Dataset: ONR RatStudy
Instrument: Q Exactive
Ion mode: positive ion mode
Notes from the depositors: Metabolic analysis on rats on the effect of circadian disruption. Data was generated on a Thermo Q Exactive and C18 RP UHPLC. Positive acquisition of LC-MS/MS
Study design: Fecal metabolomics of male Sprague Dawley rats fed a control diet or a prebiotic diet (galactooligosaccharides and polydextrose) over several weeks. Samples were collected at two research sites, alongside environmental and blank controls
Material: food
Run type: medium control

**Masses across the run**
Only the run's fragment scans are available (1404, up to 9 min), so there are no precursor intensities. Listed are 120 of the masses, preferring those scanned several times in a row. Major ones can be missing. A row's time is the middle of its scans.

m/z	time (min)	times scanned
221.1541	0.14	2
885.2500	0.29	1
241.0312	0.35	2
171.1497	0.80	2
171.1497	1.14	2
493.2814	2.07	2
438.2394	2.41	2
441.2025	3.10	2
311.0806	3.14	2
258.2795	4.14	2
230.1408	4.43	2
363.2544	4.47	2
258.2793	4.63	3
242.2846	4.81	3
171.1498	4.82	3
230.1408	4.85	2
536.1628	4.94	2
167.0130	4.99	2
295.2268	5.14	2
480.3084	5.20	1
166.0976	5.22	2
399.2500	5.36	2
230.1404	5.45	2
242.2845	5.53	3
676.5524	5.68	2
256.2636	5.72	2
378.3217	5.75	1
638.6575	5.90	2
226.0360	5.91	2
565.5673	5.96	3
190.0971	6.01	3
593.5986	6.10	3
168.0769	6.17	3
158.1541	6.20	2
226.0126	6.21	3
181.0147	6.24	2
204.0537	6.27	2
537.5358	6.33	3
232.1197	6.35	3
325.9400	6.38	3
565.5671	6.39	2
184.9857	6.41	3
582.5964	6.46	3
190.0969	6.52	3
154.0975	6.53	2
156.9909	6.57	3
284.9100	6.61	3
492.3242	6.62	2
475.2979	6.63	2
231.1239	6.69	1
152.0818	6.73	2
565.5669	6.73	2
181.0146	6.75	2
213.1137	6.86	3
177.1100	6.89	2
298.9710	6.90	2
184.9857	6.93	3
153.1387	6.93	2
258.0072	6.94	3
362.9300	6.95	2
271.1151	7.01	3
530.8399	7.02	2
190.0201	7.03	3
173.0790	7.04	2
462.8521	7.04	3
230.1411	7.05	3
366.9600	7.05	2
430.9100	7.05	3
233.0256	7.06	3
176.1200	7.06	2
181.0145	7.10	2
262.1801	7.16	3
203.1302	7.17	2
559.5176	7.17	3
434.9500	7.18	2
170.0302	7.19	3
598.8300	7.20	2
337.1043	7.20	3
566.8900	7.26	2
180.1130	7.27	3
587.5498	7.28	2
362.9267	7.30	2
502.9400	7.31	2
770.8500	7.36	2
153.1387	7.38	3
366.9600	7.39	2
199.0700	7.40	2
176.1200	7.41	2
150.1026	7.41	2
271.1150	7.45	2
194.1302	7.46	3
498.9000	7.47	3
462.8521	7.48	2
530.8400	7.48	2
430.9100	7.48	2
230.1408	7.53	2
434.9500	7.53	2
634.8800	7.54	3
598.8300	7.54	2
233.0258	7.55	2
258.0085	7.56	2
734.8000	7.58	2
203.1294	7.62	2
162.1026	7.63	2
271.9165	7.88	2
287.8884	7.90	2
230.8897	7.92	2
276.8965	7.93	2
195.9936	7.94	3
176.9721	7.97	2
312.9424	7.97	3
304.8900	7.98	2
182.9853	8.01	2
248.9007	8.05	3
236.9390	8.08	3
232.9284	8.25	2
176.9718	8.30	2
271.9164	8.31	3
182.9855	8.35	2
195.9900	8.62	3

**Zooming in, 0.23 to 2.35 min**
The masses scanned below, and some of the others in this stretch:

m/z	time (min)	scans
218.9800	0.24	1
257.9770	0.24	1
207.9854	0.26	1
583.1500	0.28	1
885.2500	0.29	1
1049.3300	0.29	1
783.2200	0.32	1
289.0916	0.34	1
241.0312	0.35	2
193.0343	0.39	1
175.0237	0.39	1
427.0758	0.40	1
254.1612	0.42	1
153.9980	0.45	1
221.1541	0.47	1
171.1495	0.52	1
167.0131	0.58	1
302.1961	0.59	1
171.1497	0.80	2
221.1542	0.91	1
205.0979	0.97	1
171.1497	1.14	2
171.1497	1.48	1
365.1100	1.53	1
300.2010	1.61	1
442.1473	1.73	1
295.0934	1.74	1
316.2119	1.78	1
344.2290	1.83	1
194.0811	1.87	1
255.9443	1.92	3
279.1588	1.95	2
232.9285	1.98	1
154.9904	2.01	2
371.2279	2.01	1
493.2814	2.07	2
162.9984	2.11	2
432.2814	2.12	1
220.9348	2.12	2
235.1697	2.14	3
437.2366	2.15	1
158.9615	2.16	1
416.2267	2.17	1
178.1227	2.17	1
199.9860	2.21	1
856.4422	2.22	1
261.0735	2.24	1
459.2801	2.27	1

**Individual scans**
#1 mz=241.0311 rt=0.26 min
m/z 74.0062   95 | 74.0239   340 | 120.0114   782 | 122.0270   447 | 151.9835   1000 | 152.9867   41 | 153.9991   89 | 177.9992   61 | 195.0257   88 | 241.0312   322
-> Level 2: Cystine | C6H12N2O4S2 | [M+H]+ | NC(CSSCC(N)C(=O)O)C(=O)O.
Fragment ions: m/z 241.0312 precursor; m/z 195.0257 C5H11N2O2S2+; m/z 177.9992 C5H8NO2S2+; m/z 153.9991 C3H8NO2S2+; m/z 151.9835 C3H6NO2S2+; m/z 122.0270 C3H8NO2S+; m/z 120.0114 C3H6NO2S+; m/z 74.0239 C2H4NO2+; m/z 74.0062 C2H4NS+

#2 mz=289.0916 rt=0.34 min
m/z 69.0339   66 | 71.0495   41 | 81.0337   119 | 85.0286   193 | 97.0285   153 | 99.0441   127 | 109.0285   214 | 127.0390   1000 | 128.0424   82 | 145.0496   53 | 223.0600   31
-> Ion formula C12H17O8+; adduct and structure open. Confidence 1.00.
Fragment ions: m/z 145.0496 C6H9O4+; m/z 127.0390 C6H7O3+; m/z 109.0285 C6H5O2+; m/z 99.0441 C5H7O2+; m/z 97.0285 C5H5O2+; m/z 85.0286 C4H5O2+; m/z 81.0337 C5H5O+; m/z 71.0495 C4H7O+; m/z 69.0339 C4H5O+

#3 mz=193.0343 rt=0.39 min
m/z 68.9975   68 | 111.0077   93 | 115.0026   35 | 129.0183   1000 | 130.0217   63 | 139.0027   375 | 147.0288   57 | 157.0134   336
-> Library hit: Citric acid; C6H8O7; [M+H]+; O=C(O)CC(O)(CC(=O)O)C(=O)O.
Fragment ions: m/z 157.0134 C6H5O5+; m/z 147.0288 C5H7O5+; m/z 129.0183 C5H5O4+; m/z 115.0026 C4H3O4+; m/z 111.0077 C5H3O3+; m/z 68.9975 C3HO2+

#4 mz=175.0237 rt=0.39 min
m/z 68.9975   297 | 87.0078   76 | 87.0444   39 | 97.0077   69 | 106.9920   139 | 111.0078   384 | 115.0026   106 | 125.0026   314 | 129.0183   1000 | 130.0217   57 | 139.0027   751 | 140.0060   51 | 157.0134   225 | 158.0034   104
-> Comes out with scan 3, and together they fit one molecule, C6H8O7, as [M+H]+ there and [M+H-H2O]+ here. So this ion is probably C6H7O6+.
Fragment ions: m/z 157.0134 C6H5O5+; m/z 129.0183 C5H5O4+; m/z 115.0026 C4H3O4+; m/z 111.0078 C5H3O3+; m/z 87.0078 C3H3O3+; m/z 68.9975 C3HO2+

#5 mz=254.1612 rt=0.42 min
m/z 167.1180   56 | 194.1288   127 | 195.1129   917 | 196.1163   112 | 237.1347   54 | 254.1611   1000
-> Ion formula C11H20N5O2+; adduct and structure open. Confidence 1.00.
Fragment ions: m/z 254.1611 precursor; m/z 237.1347 C11H17N4O2+; m/z 195.1129 C10H15N2O2+; m/z 194.1288 C10H16N3O+; m/z 167.1180 C9H15N2O+

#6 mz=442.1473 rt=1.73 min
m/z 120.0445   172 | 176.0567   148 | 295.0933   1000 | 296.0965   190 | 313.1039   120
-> Putatively folic acid (C19H19N7O6, [M+H]+): N=c1nc(O)c2nc(CNc3ccc(C(=O)NC(CCC(=O)O)C(=O)O)cc3)cnc2[nH]1.
Fragment ions: m/z 313.1039 C14H13N6O3+; m/z 176.0567 C7H6N5O+ (*Cc1cnc2[nH]c(=N)nc(O)c2n1); m/z 120.0445 C7H6NO+

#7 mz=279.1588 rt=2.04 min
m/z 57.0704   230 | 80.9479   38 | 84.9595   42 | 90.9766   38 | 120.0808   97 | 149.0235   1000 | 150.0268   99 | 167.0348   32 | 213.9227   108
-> Ion C16H23O4+, likely [M+H]+ of C16H22O4; structure open. A better scan would help confirm this. Confidence 0.87.
Fragment ions: m/z 149.0235 C8H5O3+; m/z 57.0704 C4H9+

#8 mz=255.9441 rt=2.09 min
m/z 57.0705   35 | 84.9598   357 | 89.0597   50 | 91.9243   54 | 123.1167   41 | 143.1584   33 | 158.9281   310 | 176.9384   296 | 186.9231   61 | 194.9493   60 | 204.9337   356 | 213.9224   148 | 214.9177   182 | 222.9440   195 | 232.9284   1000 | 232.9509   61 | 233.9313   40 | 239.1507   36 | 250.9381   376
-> Likely inorganic or metal-containing ion. Confidence 0.80.

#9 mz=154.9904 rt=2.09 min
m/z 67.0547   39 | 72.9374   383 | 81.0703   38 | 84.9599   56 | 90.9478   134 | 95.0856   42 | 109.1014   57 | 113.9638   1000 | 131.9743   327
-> Likely inorganic or metal-containing ion. Confidence 0.80.

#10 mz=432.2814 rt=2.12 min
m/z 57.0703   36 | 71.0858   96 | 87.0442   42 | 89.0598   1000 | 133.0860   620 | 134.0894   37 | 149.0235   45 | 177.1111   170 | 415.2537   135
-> Likely Nonaethylene glycol, OCCOCCOCCOCCOCCOCCOCCOCCOCCO (C18H38O10, [M+NH4]+). Confidence 0.87. Class: Organooxygen compounds.
Candidates for C18H38O10 [M+NH4]+, with the chance of each: Nonaethylene glycol, OCCOCCOCCOCCOCCOCCOCCOCCOCCO 0.87; other 0.13
Fragment ions: m/z 415.2537 C18H39O10+; m/z 177.1111 C8H17O4+ (*CCOCCOCCOCCO); m/z 149.0235 C8H5O3+; m/z 133.0860 C6H13O3+ (*CCOCCOCCO); m/z 89.0598 C4H9O2+ (*CCOCCO); m/z 87.0442 C4H7O2+; m/z 71.0858 C5H11+

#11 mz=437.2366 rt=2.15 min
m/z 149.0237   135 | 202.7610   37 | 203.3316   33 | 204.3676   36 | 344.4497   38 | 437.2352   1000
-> Elutes with scan 10, and together they fit one molecule, C18H38O10, as [M+NH4]+ there and [M+Na]+ here. The ion is then C18H38NaO10+.

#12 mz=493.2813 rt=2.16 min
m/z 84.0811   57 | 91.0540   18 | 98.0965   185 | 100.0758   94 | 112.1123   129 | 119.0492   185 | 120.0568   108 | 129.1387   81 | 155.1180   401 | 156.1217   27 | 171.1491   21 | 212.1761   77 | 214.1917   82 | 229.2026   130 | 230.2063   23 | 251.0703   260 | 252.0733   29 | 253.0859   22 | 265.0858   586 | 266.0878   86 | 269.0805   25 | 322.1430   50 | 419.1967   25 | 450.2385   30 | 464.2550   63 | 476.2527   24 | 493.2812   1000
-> Tentatively O=C1C2c3cc(ccc3OC2c2ccc(O)cc2)C2CC(O)=NCCCN1CCCCNCCCN2 or a related isomer (C28H36N4O4, [M+H]+). Confidence 0.52.
Candidates for C28H36N4O4 [M+H]+, with the chance of each: O=C1C2c3cc(ccc3OC2c2ccc(O)cc2)C2CC(O)=NCCCN1CCCCNCCCN2 0.35; O=C1CC2NCCCNCCCCN(CCCN1)C(=O)C=Cc1ccc(O)c(c1)Oc1ccc2cc1 0.12; O=C1CC2NCCCNCCCCN(CCCN1)C(=O)C1c3c(cccc32)OC1c1ccc(O)cc1 0.11; O=C1CC2NCCCCNCCCN(CCCN1)C(=O)C1c3cc2ccc3OC1c1ccc(O)cc1 0.06; other 0.36
Fragment ions: m/z 493.2812 precursor; m/z 476.2527 C28H34N3O4+; m/z 464.2550 C27H34N3O4+; m/z 450.2385 C26H32N3O4+; m/z 419.1967 C25H27N2O4+; m/z 322.1430 C20H20NO3+; m/z 269.0805 C16H13O4+; m/z 265.0858 C17H13O3+; m/z 251.0703 C16H11O3+; m/z 229.2026 C11H25N4O+; m/z 214.1917 C11H24N3O+; m/z 212.1761 C11H22N3O+; m/z 155.1180 C8H15N2O+; m/z 129.1387 C7H17N2+; m/z 120.0568 C8H8O+•; m/z 119.0492 C8H7O+; m/z 112.1123 C7H14N+; m/z 100.0758 C5H10NO+; m/z 98.0965 C6H12N+; m/z 84.0811 C5H10N+

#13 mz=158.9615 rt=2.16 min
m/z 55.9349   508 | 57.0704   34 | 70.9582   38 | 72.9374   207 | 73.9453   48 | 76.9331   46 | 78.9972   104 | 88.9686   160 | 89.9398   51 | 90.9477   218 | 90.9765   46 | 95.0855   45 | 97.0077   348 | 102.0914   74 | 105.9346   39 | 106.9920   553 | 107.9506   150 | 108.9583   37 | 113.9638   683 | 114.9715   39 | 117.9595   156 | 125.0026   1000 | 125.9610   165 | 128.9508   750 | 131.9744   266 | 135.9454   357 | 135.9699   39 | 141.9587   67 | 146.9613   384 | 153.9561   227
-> Likely salt cluster ion. Confidence 0.80.

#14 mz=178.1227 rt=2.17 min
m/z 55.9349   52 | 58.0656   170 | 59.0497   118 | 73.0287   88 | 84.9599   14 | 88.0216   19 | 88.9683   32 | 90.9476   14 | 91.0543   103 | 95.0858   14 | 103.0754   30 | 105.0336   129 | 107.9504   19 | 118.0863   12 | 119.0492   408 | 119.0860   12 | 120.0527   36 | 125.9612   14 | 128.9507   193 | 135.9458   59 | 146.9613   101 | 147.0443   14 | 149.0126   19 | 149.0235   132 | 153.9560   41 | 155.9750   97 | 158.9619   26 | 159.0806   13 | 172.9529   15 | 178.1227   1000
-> Tentatively trimethyl(phenacyl)azanium, C[N+](C)(C)CC(=O)c1ccccc1 (C11H16NO, [M]+). Confidence 0.62.
Candidates for C11H16NO [M]+, with the chance of each: trimethyl(phenacyl)azanium, C[N+](C)(C)CC(=O)c1ccccc1 0.62; other 0.38
Fragment ions: m/z 178.1227 precursor; m/z 119.0492 C8H7O+; m/z 105.0336 C7H5O+; m/z 91.0543 C7H7+; m/z 59.0497 C3H7O+; m/z 58.0656 C3H8N+

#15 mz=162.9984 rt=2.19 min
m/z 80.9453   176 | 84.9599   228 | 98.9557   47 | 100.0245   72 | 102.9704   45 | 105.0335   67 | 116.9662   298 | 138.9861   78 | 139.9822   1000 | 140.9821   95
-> Likely inorganic or metal-containing ion. Confidence 0.80.

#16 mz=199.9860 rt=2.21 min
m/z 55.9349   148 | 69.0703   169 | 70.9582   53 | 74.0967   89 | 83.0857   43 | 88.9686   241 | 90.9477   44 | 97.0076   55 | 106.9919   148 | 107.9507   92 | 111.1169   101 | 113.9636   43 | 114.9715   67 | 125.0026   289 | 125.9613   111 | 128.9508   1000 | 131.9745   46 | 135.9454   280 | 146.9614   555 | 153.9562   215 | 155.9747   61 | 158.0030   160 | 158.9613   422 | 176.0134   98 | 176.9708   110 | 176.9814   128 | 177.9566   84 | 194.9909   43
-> Likely inorganic or metal-containing ion. Confidence 0.80.

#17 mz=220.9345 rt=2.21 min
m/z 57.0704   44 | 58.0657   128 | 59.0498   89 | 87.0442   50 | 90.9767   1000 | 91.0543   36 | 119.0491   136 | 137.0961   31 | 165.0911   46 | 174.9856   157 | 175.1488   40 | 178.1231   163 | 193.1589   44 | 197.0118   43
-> Likely inorganic or metal-containing ion. A better scan would help confirm this. Confidence 0.74.

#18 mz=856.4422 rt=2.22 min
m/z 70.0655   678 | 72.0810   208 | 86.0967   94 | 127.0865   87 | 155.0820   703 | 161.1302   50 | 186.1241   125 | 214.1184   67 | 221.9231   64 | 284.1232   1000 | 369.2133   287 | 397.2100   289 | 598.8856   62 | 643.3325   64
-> Ion C37H62N9O14+, likely [M+H]+ of C37H61N9O14; structure open. Confidence 0.95.
Fragment ions: m/z 214.1184 C9H16N3O3+; m/z 186.1241 C8H16N3O2+; m/z 155.0820 C7H11N2O2+; m/z 127.0865 C6H11N2O+; m/z 86.0967 C5H12N+; m/z 72.0810 C4H10N+; m/z 70.0655 C4H8N+

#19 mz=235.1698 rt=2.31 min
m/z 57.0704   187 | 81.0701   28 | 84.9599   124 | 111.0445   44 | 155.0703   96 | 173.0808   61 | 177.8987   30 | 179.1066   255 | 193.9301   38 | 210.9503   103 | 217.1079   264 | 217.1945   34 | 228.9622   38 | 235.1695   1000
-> Ion formula C15H23O2+; adduct and structure open.

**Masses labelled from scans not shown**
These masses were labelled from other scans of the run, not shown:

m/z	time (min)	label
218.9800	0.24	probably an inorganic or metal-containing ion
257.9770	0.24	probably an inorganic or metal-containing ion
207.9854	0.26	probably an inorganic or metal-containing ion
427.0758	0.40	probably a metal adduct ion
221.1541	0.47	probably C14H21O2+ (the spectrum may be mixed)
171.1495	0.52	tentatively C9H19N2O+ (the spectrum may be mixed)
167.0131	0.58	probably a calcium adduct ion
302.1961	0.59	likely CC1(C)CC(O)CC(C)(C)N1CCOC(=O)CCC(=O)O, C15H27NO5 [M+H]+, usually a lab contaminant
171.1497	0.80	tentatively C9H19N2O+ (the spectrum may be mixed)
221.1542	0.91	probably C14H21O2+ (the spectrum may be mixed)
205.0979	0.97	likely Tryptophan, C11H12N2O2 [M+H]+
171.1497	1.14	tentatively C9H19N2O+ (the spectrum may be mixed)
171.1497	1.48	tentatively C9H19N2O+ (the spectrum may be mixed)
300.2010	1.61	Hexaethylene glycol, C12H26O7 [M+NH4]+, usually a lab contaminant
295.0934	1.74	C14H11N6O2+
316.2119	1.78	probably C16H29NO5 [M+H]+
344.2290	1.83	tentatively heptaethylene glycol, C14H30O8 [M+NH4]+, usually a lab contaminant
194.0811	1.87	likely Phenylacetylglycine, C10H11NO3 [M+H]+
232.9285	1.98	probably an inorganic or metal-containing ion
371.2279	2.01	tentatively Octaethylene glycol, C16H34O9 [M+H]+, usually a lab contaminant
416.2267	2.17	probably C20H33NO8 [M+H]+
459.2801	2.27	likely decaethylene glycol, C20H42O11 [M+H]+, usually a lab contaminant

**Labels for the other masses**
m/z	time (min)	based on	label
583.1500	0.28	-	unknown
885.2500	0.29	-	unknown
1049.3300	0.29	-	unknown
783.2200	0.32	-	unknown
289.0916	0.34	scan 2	C12H17O8+
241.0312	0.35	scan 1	putatively Cystine, C6H12N2O4S2 [M+H]+
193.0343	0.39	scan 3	putatively Citric acid, C6H8O7 [M+H]+
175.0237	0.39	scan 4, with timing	probably [M+H-H2O]+ of the molecule that gives 193.0343 (putatively Citric acid)
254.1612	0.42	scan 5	C11H20N5O2+
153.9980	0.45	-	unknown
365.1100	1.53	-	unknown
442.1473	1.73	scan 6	putatively folic acid, C19H19N7O6 [M+H]+
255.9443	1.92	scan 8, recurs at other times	probably an inorganic or metal-containing ion (perhaps background, or a peak's tail)
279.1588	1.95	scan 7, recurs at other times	probably C16H22O4 [M+H]+ (perhaps background, or a peak's tail)
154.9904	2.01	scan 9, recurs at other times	probably an inorganic or metal-containing ion (perhaps background, or a peak's tail)
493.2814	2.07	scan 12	tentatively O=C1C2c3cc(ccc3OC2c2ccc(O)cc2)C2CC(O)=NCCCN1CCCCNCCCN2 or an isomer, C28H36N4O4 [M+H]+
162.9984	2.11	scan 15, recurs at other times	probably an inorganic or metal-containing ion (perhaps background, or a peak's tail)
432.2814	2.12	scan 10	likely Nonaethylene glycol, C18H38O10 [M+NH4]+, usually a lab contaminant
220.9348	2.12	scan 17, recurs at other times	probably an inorganic or metal-containing ion (perhaps background, or a peak's tail)
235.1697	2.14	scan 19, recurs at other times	probably C15H23O2+ (perhaps background, or a peak's tail)
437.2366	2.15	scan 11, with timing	probably [M+Na]+ of the molecule that gives 432.2814 (likely Nonaethylene glycol), usually a lab contaminant
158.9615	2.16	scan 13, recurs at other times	probably a salt cluster ion (perhaps background, or a peak's tail)
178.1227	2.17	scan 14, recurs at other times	tentatively trimethyl(phenacyl)azanium, C11H16NO [M]+ (perhaps background, or a peak's tail)
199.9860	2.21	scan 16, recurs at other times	probably an inorganic or metal-containing ion (perhaps background, or a peak's tail)
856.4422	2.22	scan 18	probably C37H61N9O14 [M+H]+
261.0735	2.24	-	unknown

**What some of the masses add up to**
- At 0.39 min, 2 masses probably come from one molecule, putatively Citric acid (C6H8O7): 193.0343 [M+H]+ and 175.0237 [M+H-H2O]+.
- At 2.12 min, 2 masses probably come from one molecule, likely Nonaethylene glycol (C18H38O10), usually a lab contaminant: 432.2814 [M+NH4]+ and 437.2366 [M+Na]+.